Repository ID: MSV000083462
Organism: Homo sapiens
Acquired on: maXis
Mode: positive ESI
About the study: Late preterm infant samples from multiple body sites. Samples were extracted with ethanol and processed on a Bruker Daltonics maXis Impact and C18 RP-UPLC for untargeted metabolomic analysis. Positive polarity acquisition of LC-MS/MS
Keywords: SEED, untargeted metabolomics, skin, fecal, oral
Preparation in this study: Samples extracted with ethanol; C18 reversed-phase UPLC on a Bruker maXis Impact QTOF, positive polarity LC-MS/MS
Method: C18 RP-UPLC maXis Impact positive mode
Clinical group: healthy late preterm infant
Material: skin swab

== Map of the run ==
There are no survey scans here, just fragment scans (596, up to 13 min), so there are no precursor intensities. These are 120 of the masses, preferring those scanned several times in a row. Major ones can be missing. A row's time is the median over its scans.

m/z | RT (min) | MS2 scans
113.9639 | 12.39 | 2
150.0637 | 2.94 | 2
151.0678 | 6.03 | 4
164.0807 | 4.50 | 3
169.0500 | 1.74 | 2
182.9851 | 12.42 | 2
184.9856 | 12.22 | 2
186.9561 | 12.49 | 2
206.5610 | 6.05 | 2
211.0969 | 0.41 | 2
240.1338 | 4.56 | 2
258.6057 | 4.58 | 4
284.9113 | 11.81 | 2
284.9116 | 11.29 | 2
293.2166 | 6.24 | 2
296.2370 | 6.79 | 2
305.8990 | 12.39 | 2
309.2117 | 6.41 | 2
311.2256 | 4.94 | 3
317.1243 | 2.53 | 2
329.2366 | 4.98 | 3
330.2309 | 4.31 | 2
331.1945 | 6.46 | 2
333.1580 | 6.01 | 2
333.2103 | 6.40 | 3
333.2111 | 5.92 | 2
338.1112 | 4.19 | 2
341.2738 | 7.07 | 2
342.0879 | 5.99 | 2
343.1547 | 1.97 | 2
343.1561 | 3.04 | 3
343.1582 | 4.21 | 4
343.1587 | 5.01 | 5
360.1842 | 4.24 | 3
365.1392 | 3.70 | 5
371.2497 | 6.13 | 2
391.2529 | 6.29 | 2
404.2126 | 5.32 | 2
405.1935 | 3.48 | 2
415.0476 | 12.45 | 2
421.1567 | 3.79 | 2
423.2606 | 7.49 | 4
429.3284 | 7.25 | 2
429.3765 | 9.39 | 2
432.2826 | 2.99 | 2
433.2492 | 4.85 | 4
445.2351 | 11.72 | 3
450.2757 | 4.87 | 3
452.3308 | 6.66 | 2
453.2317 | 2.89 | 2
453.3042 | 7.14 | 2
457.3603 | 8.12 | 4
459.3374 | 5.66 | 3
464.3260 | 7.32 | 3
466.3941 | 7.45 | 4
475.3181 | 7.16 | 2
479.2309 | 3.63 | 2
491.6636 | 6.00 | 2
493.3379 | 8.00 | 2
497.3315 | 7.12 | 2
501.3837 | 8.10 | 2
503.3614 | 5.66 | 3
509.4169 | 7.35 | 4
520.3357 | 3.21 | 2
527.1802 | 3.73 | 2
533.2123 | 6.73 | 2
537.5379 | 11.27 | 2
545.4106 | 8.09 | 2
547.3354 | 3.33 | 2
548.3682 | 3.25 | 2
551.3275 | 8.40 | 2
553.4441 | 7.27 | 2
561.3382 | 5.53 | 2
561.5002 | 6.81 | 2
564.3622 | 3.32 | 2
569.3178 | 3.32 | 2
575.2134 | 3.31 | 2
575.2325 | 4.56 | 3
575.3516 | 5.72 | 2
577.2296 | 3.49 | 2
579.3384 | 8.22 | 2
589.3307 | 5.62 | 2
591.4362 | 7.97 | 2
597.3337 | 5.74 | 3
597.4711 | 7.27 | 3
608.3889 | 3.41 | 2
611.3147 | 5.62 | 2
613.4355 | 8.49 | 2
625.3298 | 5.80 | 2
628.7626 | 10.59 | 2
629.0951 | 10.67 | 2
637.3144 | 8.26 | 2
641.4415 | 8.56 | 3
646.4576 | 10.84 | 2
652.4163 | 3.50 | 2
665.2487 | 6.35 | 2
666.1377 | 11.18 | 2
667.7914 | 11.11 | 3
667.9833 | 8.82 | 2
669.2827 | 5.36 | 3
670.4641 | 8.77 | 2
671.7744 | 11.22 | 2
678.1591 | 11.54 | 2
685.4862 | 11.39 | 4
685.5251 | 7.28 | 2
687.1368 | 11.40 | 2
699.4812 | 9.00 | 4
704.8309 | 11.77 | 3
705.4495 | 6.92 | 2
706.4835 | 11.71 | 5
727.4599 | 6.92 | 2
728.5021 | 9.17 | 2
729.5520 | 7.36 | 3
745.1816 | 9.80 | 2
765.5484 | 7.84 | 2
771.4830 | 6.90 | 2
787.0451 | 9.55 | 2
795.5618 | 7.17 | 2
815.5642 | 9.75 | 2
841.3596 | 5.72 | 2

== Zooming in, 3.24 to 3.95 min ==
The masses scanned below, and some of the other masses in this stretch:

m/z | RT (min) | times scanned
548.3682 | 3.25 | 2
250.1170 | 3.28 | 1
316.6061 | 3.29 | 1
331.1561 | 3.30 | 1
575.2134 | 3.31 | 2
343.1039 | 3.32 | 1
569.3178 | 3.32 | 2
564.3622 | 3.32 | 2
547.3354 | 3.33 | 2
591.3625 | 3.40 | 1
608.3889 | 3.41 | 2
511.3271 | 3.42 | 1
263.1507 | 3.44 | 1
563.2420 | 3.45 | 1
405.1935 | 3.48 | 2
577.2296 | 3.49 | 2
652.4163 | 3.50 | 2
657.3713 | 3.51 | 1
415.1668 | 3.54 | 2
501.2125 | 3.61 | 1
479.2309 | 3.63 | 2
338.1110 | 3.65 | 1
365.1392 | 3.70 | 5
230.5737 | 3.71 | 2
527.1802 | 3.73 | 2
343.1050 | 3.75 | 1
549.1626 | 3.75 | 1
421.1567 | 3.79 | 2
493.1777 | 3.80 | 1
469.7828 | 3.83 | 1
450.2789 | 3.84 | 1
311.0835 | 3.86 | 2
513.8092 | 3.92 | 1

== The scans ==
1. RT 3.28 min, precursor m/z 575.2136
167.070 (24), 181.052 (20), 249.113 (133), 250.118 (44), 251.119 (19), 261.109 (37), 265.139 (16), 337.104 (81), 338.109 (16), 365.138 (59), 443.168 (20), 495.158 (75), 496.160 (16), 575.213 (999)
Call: [M+Na]+ of C27H36O12; probably Lyoniside, COc1cc(C2c3c(cc(OC)c(O)c3OC)CC(CO)C2COC2OCC(O)C(O)C2O)cc(OC)c1O or a near isomer. This scan alone may not settle the call.
Ranked candidates for C27H36O12 [M+Na]+:
  Lyoniside, COc1cc(C2c3c(cc(OC)c(O)c3OC)CC(CO)C2COC2OCC(O)C(O)C2O)cc(OC)c1O, p=0.35
  other, p=0.65
Peak assignments:
  575.213: precursor
  443.168: C22H28NaO8+ loss of C5H8O4
  365.138: C20H22NaO5+
  337.104: C18H18NaO5+
  265.139: C13H22NaO4+
  261.109: C13H18NaO4+
  181.052: C9H9O4+

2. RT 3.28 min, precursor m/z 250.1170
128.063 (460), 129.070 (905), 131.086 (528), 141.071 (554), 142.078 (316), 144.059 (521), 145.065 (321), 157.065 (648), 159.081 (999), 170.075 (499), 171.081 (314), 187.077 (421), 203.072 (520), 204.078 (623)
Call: Ion formula probably C14H17O4+. What was isolated is the M+1 isotope of that ion.

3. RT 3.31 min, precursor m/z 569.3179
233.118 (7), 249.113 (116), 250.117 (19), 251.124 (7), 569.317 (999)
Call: Likely dodecaethylene glycol, OCCOCCOCCOCCOCCOCCOCCOCCOCCOCCOCCOCCO (C24H50O13, [M+Na]+). Another ion of the same compound would help confirm this.
Peak assignments:
  569.317: precursor
  249.113: C14H17O4+
  233.118: C14H17O3+

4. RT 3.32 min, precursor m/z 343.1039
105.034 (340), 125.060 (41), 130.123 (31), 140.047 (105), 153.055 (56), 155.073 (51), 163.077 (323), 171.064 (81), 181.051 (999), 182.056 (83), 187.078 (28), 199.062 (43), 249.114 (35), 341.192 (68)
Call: Tentatively COc1cc(C(=O)OCC2OC(O)C(O)C(O)C2O)cc(OC)c1O or a related isomer (C15H20O10, [M+H-H2O]+).
Ranked candidates for C15H20O10 [M+H-H2O]+:
  COc1cc(C(=O)OCC2OC(O)C(O)C(O)C2O)cc(OC)c1O, p=0.30
  Benzoic acid + 1O, 2MeO, O-Hex, COc1cc(C(=O)OC2OC(CO)C(O)C(O)C2O)cc(OC)c1O, p=0.08
  COc1cc(C(=O)OC2C(O)OC(CO)C(O)C2O)cc(OC)c1O, p=0.05
  COc1cc(C(=O)OC2C(O)C(O)OC(CO)C2O)cc(OC)c1O (in silico), p=0.04
  other, p=0.53
Peak assignments:
  199.062: C9H11O5+ loss of C6H8O4
  181.051: C9H9O4+ loss of C6H10O5
  171.064: C8H11O4+ loss of C7H8O5
  163.077: C10H11O2+ loss of C5H8O7
  153.055: C8H9O3+ loss of C7H10O6
  125.060: C7H9O2+
  105.034: C7H5O+

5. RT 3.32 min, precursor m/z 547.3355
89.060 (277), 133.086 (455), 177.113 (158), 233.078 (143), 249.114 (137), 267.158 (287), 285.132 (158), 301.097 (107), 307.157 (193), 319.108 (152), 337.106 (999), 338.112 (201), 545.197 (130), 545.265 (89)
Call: Appears at about the same time as scan 3, and the two masses fit one molecule, C24H50O13, as [M+Na]+ there and [M+H]+ here. The ion is then C24H51O13+.

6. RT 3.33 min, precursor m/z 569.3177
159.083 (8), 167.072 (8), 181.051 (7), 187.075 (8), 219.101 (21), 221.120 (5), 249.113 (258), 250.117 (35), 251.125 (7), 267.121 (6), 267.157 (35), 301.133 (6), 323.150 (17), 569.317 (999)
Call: Likely dodecaethylene glycol, OCCOCCOCCOCCOCCOCCOCCOCCOCCOCCOCCOCCO (C24H50O13, [M+Na]+). Another ion of the same compound would help confirm this.
Peak assignments:
  569.317: precursor
  249.113: C14H17O4+

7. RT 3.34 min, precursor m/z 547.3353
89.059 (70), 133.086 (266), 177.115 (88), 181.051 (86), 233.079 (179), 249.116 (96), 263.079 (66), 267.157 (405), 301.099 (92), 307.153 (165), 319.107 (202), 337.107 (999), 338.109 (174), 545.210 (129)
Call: Appears at about the same time as scan 3, and the two masses fit one molecule, C24H50O13, as [M+Na]+ there and [M+H]+ here. The ion is then C24H51O13+.

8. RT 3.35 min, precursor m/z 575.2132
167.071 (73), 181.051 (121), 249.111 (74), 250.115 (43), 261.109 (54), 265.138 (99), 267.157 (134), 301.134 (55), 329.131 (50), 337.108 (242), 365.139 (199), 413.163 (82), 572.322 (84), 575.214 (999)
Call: [M+Na]+ of C27H36O12; probably Lyoniside, COc1cc(C2c3c(cc(OC)c(O)c3OC)CC(CO)C2COC2OCC(O)C(O)C2O)cc(OC)c1O or a near isomer. This scan alone may not settle the call.
Ranked candidates for C27H36O12 [M+Na]+:
  Lyoniside, COc1cc(C2c3c(cc(OC)c(O)c3OC)CC(CO)C2COC2OCC(O)C(O)C2O)cc(OC)c1O, p=0.21
  COc1cc(C2c3c(cc(OC)c(OC4OCC(O)C(O)C4O)c3OC)CC(CO)C2CO)cc(OC)c1O, p=0.04
  other, p=0.75
Peak assignments:
  265.138: C13H22NaO4+
  261.109: C13H18NaO4+
  181.051: C9H9O4+
  167.071: C9H11O3+

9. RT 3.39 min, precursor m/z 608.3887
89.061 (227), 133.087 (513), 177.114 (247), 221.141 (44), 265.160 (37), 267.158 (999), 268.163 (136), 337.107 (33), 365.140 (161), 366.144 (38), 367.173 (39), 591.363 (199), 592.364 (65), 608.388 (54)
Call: Likely HO-PEG13-OH, OCCOCCOCCOCCOCCOCCOCCOCCOCCOCCOCCOCCOCCO (C26H54O14, [M+NH4]+). Likely class: Organooxygen compounds.
Ranked candidates for C26H54O14 [M+NH4]+:
  HO-PEG13-OH, OCCOCCOCCOCCOCCOCCOCCOCCOCCOCCOCCOCCOCCO, p=0.72
  other, p=0.28
Peak assignments:
  608.388: precursor
  591.363: C26H55O14+ loss of NH3
  267.158: C15H23O4+
  177.114: C8H17O4+ (piece *CCOCCOCCOCCO)
  133.087: C6H13O3+ (piece *CCOCCOCCO)
  89.061: C4H9O2+ (piece *CCOCCO)

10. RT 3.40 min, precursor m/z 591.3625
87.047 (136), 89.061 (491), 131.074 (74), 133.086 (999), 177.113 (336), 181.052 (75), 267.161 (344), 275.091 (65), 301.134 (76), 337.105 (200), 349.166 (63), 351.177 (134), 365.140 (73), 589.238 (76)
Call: Appears at about the same time as scan 9, and together they fit one molecule, C26H54O14, as [M+NH4]+ there and [M+H]+ here. Likely HO-PEG13-OH, OCCOCCOCCOCCOCCOCCOCCOCCOCCOCCOCCOCCOCCO (C26H54O14, [M+H]+). Likely class: Organooxygen compounds.
Ranked candidates for C26H54O14 [M+H]+:
  HO-PEG13-OH, OCCOCCOCCOCCOCCOCCOCCOCCOCCOCCOCCOCCOCCO, p=0.76
  other, p=0.24
Peak assignments:
  275.091: C15H15O5+
  267.161: C15H23O4+
  181.052: C9H9O4+
  177.113: C8H17O4+ (piece *CCOCCOCCOCCO)
  133.086: C6H13O3+ (piece *CCOCCOCCO)
  89.061: C4H9O2+ (piece *CCOCCO)

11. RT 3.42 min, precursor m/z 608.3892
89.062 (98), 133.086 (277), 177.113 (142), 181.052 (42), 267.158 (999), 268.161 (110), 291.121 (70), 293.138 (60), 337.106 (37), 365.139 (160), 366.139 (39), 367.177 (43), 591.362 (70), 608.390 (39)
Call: [M+NH4]+ of C26H54O14; best candidate, uncertain: HO-PEG13-OH, OCCOCCOCCOCCOCCOCCOCCOCCOCCOCCOCCOCCOCCO.
Ranked candidates for C26H54O14 [M+NH4]+:
  HO-PEG13-OH, OCCOCCOCCOCCOCCOCCOCCOCCOCCOCCOCCOCCOCCO, p=0.68
  other, p=0.32
Peak assignments:
  608.390: precursor
  591.362: C26H55O14+ loss of NH3
  293.138: C16H21O5+
  291.121: C16H19O5+
  267.158: C15H23O4+
  181.052: C9H9O4+
  177.113: C8H17O4+
  133.086: C6H13O3+
  89.062: C4H9O2+

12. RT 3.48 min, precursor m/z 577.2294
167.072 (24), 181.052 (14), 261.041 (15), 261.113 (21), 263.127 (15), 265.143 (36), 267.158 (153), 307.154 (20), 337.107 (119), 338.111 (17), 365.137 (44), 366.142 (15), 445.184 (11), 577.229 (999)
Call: Likely formula C27H38O12 ([M+Na]+, ion C27H38NaO12+). Another ion of the same compound would help confirm this.
Peak assignments:
  577.229: precursor
  445.184: C22H30NaO8+ loss of C5H8O4
  365.137: C20H22NaO5+
  337.107: C18H18NaO5+
  261.041: C13H9O6+
  167.072: C9H11O3+

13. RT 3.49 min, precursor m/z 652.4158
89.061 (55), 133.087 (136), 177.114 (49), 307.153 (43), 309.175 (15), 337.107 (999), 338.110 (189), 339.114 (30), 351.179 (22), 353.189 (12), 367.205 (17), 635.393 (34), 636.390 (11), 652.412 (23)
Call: Ion formula probably C28H62NO15+.

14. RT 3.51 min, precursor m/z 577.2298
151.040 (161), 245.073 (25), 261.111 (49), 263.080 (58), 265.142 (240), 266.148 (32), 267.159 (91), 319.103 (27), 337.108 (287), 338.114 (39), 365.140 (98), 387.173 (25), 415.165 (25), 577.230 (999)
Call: Tentatively Ssioriside, COc1cc(CC(CO)C(COC2OCC(O)C(O)C2O)Cc2cc(OC)c(O)c(OC)c2)cc(OC)c1O or a related isomer (C27H38O12, [M+Na]+). Another ion of the same compound would help confirm this.
Peak assignments:
  577.230: precursor
  415.165: C19H27O10+ loss of C8H11NaO2
  151.040: C8H7O3+

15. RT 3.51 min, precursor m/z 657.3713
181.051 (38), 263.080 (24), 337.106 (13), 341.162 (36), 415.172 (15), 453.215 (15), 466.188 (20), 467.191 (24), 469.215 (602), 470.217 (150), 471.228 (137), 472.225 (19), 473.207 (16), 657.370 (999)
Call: Ion formula probably C28H58NaO15+. Another ion of the same compound would help confirm this.

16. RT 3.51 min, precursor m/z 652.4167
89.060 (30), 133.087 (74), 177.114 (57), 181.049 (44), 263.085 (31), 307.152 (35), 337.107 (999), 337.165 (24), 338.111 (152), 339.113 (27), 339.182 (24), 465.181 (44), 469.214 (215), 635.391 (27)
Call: Ion formula probably C28H62NO15+. This scan alone may not settle the call.

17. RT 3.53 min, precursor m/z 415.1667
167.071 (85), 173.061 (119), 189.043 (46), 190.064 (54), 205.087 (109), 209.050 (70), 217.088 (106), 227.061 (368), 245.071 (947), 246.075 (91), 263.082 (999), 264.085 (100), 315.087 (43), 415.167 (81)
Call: Reads as metal adduct ion.

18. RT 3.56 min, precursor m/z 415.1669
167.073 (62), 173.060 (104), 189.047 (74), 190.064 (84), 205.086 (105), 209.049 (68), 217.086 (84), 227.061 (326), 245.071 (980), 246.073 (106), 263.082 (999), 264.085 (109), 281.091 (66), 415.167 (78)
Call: Candidate ion formulas, none certain: C22H27N2O4S+, score 0.14.

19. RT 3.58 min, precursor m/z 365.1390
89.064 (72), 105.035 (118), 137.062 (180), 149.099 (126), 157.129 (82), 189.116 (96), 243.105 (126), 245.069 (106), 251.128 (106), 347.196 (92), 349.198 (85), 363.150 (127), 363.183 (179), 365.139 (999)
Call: Ion formula probably C20H22NaO5+. This scan alone may not settle the call.

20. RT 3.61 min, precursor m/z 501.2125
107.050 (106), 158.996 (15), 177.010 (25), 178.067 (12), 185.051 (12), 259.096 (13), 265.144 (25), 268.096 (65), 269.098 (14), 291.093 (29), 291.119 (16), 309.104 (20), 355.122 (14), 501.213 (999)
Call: Tentatively OCC1OC(OC(CCc2ccc(O)cc2)CC(O)CCc2ccc(O)cc2)C(O)C(O)C1O or a related isomer (C25H34O9, [M+Na]+). Another ion of the same compound would help confirm this.
Peak assignments:
  291.119: C14H20NaO5+
  107.050: C7H7O+

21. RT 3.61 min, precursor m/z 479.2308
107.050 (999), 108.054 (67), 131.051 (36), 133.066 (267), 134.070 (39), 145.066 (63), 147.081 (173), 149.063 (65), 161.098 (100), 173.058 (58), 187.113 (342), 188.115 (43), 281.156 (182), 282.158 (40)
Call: Elutes with scan 20, and together they fit one molecule, C25H34O9, as [M+Na]+ there and [M+H]+ here. Tentatively OCC1OC(OC(CCc2ccc(O)cc2)CC(O)CCc2ccc(O)cc2)C(O)C(O)C1O or a related isomer (C25H34O9, [M+H]+). Likely class: Diarylheptanoids.
Ranked candidates for C25H34O9 [M+H]+:
  OCC1OC(OC(CCc2ccc(O)cc2)CC(O)CCc2ccc(O)cc2)C(O)C(O)C1O, p=0.32
  OCC1OC(OC(CCc2ccc(O)cc2)C(O)CCCc2ccc(O)cc2)C(O)C(O)C1O, p=0.04
  other, p=0.64
Peak assignments:
  281.156: C19H21O2+ loss of C6H14O7
  187.113: C13H15O+
  173.058: C11H9O2+
  161.098: C11H13O+
  147.081: C10H11O+
  145.066: C10H9O+
  133.066: C9H9O+
  107.050: C7H7O+

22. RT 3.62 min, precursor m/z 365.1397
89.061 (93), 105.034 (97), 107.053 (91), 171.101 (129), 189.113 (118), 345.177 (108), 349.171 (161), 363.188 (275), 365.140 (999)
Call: Ion formula probably C20H22NaO5+. This scan alone may not settle the call.

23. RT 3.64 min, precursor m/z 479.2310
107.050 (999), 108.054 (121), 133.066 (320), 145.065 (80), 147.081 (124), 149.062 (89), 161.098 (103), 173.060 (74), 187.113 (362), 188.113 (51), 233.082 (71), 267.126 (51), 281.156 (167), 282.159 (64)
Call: Comes out with scan 20, and the two masses fit one molecule, C25H34O9, as [M+Na]+ there and [M+H]+ here. That would make the ion C25H35O9+.
Ranked candidates for C25H34O9 [M+H]+:
  OCC1OC(OC(CCc2ccc(O)cc2)CC(O)CCc2ccc(O)cc2)C(O)C(O)C1O, p=0.23
  other, p=0.77
Peak assignments:
  281.156: C19H21O2+ loss of C6H14O7
  267.126: C14H19O5+
  233.082: C13H13O4+
  187.113: C13H15O+
  173.060: C11H9O2+
  161.098: C11H13O+
  149.062: C9H9O2+
  147.081: C10H11O+
  145.065: C10H9O+
  133.066: C9H9O+
  107.050: C7H7O+

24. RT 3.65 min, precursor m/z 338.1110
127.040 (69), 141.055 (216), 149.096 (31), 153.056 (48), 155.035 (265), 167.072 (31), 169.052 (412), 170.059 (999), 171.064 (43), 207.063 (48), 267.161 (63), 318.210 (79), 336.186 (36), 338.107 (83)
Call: [M+Na]+ of C18H18O5; best candidate, uncertain: Diethylene glycol dibenzoate, O=C(OCCOCCOC(=O)c1ccccc1)c1ccccc1. What was isolated is the M+1 isotope of that ion.

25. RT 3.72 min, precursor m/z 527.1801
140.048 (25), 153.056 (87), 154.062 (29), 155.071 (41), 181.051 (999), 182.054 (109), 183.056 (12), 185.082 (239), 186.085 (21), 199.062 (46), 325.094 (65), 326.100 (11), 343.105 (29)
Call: Tentatively COc1cc(C(=O)OCC2OC(Oc3cc(OC)c(OC)c(OC)c3)C(O)C(O)C2O)cc(OC)c1O or a related isomer (C24H30O13, [M+H]+). Likely class: Tannins.
Ranked candidates for C24H30O13 [M+H]+:
  COc1cc(C(=O)OCC2OC(Oc3cc(OC)c(OC)c(OC)c3)C(O)C(O)C2O)cc(OC)c1O, p=0.12
  COc1cc(OC)c(OC2OC(COC(=O)c3cc(OC)c(O)c(OC)c3)C(O)C(O)C2O)c(OC)c1 (in silico), p=0.04
  other, p=0.84
Peak assignments:
  325.094: C15H17O8+
  199.062: C9H11O5+
  185.082: C9H13O4+
  181.051: C9H9O4+
  155.071: C8H11O3+
  153.056: C8H9O3+

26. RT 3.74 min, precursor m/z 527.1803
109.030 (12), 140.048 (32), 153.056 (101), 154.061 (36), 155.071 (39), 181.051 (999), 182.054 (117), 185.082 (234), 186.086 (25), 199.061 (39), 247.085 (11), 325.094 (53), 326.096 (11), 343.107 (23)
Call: Tentatively COc1cc(C(=O)OCC2OC(Oc3cc(OC)c(OC)c(OC)c3)C(O)C(O)C2O)cc(OC)c1O or a related isomer (C24H30O13, [M+H]+).
Ranked candidates for C24H30O13 [M+H]+:
  COc1cc(C(=O)OCC2OC(Oc3cc(OC)c(OC)c(OC)c3)C(O)C(O)C2O)cc(OC)c1O, p=0.12
  COc1cc(OC)c(OC2OC(COC(=O)c3cc(OC)c(O)c(OC)c3)C(O)C(O)C2O)c(OC)c1 (in silico), p=0.04
  other, p=0.84
Peak assignments:
  325.094: C15H17O8+
  185.082: C9H13O4+
  181.051: C9H9O4+
  153.056: C8H9O3+

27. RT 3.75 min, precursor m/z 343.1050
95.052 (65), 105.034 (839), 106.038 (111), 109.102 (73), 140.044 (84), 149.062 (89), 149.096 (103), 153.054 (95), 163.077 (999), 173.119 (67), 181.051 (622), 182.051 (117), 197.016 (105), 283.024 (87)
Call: Tentatively COc1cc(C(=O)OCC2OC(O)C(O)C(O)C2O)cc(OC)c1O or a related isomer (C15H20O10, [M+H-H2O]+).
Ranked candidates for C15H20O10 [M+H-H2O]+:
  COc1cc(C(=O)OCC2OC(O)C(O)C(O)C2O)cc(OC)c1O, p=0.29
  Benzoic acid + 1O, 2MeO, O-Hex, COc1cc(C(=O)OC2OC(CO)C(O)C(O)C2O)cc(OC)c1O, p=0.08
  COc1cc(C(=O)OC2C(O)OC(CO)C(O)C2O)cc(OC)c1O, p=0.05
  COc1cc(C(=O)OC2C(O)C(O)OC(CO)C2O)cc(OC)c1O (in silico), p=0.04
  other, p=0.54
Peak assignments:
  181.051: C9H9O4+ loss of C6H10O5
  163.077: C10H11O2+ loss of C5H8O7
  153.054: C8H9O3+ loss of C7H10O6
  149.096: C10H13O+ loss of C5H6O8
  109.102: C8H13+
  105.034: C7H5O+

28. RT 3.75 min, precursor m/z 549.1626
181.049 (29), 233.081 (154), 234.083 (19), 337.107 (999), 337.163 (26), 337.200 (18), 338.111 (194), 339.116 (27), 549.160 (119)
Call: Comes out with scan 25, and together they fit one molecule, C24H30O13, as [M+H]+ there and [M+Na]+ here. Tentatively COc1cc(C(=O)OCC2OC(Oc3cc(OC)c(OC)c(OC)c3)C(O)C(O)C2O)cc(OC)c1O or a related isomer (C24H30O13, [M+Na]+). Another ion of the same compound would help confirm this.
Peak assignments:
  549.160: precursor
  337.107: C18H18NaO5+

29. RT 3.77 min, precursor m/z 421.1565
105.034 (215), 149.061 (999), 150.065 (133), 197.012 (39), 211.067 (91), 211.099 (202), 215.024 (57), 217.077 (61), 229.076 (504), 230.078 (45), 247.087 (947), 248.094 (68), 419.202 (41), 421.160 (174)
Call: Candidate ion formulas, none certain: C15H25N4O10+, score 0.10.

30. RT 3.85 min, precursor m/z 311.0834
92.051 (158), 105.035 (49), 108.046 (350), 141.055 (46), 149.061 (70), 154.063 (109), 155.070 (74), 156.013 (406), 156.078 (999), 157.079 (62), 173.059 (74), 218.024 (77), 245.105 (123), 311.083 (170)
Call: Likely Sulfadimethoxine, COc1cc(NS(=O)(=O)c2ccc(N)cc2)nc(OC)n1 (C12H14N4O4S, [M+H]+).
Ranked candidates for C12H14N4O4S [M+H]+:
  Sulfadimethoxine, COc1cc(NS(=O)(=O)c2ccc(N)cc2)nc(OC)n1, p=0.79
  sulphamoprine, COc1cc(OC)nc(NS(=O)(=O)c2ccc(N)cc2)n1, p=0.09
  Sulfadoxine, COc1ncnc(NS(=O)(=O)c2ccc(N)cc2)c1OC, p=0.05
  other, p=0.07
Peak assignments:
  311.083: precursor
  245.105: C12H13N4O2+ loss of H2O2S
  218.024: C6H8N3O4S+ (piece *S(=O)(=O)Nc1cc(OC)nc(OC)n1)
  156.078: C6H10N3O2+ (piece *Nc1cc(OC)nc(OC)n1)
  156.013: C6H6NO2S+ (piece *S(=O)(=O)c1ccc(N)cc1)
  155.070: C8H11O3+ loss of C4H4N4OS
  149.061: C9H9O2+ loss of C3H6N4O2S
  141.055: C7H9O3+ loss of C5H6N4OS
  108.046: C6H6NO+
  105.035: C7H5O+

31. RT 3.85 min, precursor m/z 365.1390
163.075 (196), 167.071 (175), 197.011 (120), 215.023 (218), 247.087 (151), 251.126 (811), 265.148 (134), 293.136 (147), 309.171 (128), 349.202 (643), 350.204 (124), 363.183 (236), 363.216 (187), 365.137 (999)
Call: Ion formula C20H22NaO5+; adduct and structure open. Another ion of the same compound would help confirm this.

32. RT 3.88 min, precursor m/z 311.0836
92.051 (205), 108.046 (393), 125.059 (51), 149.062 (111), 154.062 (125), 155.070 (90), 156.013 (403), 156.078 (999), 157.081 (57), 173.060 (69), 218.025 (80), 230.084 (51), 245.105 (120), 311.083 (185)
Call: Likely Sulfadimethoxine, COc1cc(NS(=O)(=O)c2ccc(N)cc2)nc(OC)n1 (C12H14N4O4S, [M+H]+). Likely class: Benzene and substituted derivatives. This scan alone may not settle the call.
Ranked candidates for C12H14N4O4S [M+H]+:
  Sulfadimethoxine, COc1cc(NS(=O)(=O)c2ccc(N)cc2)nc(OC)n1, p=0.73
  sulphamoprine, COc1cc(OC)nc(NS(=O)(=O)c2ccc(N)cc2)n1, p=0.08
  Sulfadoxine, COc1ncnc(NS(=O)(=O)c2ccc(N)cc2)c1OC, p=0.05
  other, p=0.14
Peak assignments:
  311.083: precursor
  245.105: C12H13N4O2+ loss of H2O2S
  218.025: C6H8N3O4S+ (piece *S(=O)(=O)Nc1cc(OC)nc(OC)n1)
  156.078: C6H10N3O2+ (piece *Nc1cc(OC)nc(OC)n1)
  156.013: C6H6NO2S+ (piece *S(=O)(=O)c1ccc(N)cc1)
  155.070: C8H11O3+ loss of C4H4N4OS
  154.062: C6H8N3O2+ (piece *Nc1cc(OC)nc(OC)n1)
  125.059: C7H9O2+ loss of C5H6N4O2S
  108.046: C6H6NO+

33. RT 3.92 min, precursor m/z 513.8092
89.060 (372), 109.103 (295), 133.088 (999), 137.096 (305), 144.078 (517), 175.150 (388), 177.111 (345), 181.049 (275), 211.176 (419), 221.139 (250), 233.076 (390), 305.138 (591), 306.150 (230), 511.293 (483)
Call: By mass alone: 109.103 C8H13+, 89.060 C4H9O2+.

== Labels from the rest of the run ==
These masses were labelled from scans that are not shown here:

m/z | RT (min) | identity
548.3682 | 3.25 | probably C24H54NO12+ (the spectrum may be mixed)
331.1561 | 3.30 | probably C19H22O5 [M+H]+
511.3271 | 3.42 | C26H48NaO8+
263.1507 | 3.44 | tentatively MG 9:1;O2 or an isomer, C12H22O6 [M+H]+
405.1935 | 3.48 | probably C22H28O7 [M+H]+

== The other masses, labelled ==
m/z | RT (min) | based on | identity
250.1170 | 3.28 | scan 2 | perhaps an isotope peak of C14H17O4+
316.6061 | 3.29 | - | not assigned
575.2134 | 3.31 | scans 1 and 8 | likely Lyoniside or an isomer, C27H36O12 [M+Na]+
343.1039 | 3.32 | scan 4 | tentatively COc1cc(C(=O)OCC2OC(O)C(O)C(O)C2O)cc(OC)c1O or an isomer, C15H20O10 [M+H-H2O]+
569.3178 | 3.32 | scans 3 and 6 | likely dodecaethylene glycol, C24H50O13 [M+Na]+, usually a lab contaminant
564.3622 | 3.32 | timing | probably [M+NH4]+ of the molecule that gives 569.3178 (likely dodecaethylene glycol), usually a lab contaminant
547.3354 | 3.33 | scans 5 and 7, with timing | probably [M+H]+ of the molecule that gives 569.3178 (likely dodecaethylene glycol), usually a lab contaminant
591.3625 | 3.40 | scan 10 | likely HO-PEG13-OH, C26H54O14 [M+H]+, usually a lab contaminant
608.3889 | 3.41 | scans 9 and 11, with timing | probably [M+NH4]+ of the molecule that gives 591.3625 (likely HO-PEG13-OH), usually a lab contaminant
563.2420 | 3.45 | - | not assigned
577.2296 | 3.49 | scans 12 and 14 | tentatively Ssioriside or an isomer, C27H38O12 [M+Na]+
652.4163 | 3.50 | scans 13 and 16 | tentatively C28H62NO15+
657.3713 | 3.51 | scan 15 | tentatively C28H58NaO15+
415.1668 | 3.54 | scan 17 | probably a metal adduct ion
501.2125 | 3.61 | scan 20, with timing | probably [M+Na]+ of the molecule that gives 479.2309 (C25H34O9)
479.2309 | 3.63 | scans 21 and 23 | tentatively OCC1OC(OC(CCc2ccc(O)cc2)CC(O)CCc2ccc(O)cc2)C(O)C(O)C1O or an isomer, C25H34O9 [M+H]+
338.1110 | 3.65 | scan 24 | perhaps an isotope peak of C18H18NaO5+
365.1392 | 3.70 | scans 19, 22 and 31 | tentatively C20H22NaO5+
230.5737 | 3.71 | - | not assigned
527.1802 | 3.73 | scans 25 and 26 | tentatively COc1cc(C(=O)OCC2OC(Oc3cc(OC)c(OC)c(OC)c3)C(O)C(O)C2O)cc(OC)c1O or an isomer, C24H30O13 [M+H]+
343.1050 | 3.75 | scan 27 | tentatively COc1cc(C(=O)OCC2OC(O)C(O)C(O)C2O)cc(OC)c1O or an isomer, C15H20O10 [M+H-H2O]+
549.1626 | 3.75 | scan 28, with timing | probably [M+Na]+ of the molecule that gives 527.1802 (C24H30O13)
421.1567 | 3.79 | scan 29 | not assigned
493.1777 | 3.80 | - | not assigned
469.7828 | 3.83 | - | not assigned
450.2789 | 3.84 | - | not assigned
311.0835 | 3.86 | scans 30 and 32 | likely Sulfadimethoxine, C12H14N4O4S [M+H]+, often an added standard
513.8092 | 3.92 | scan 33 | not assigned

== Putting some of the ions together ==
- At 3.32 min, 3 masses probably come from one molecule, likely dodecaethylene glycol (C24H50O13), usually a lab contaminant: 569.3178 [M+Na]+, 547.3354 [M+H]+ and 564.3622 [M+NH4]+.
- At 3.40 min, 2 masses probably come from one molecule, likely HO-PEG13-OH (C26H54O14), usually a lab contaminant: 591.3625 [M+H]+ and 608.3889 [M+NH4]+.
- At 3.63 min, 2 masses probably come from one molecule, tentatively OCC1OC(OC(CCc2ccc(O)cc2)CC(O)CCc2ccc(O)cc2)C(O)C(O)C1O or an isomer (C25H34O9): 479.2309 [M+H]+ and 501.2125 [M+Na]+.
- At 3.73 min, 2 masses probably come from one molecule, tentatively COc1cc(C(=O)OCC2OC(Oc3cc(OC)c(OC)c(OC)c3)C(O)C(O)C2O)cc(OC)c1O or an isomer (C24H30O13): 527.1802 [M+H]+ and 549.1626 [M+Na]+.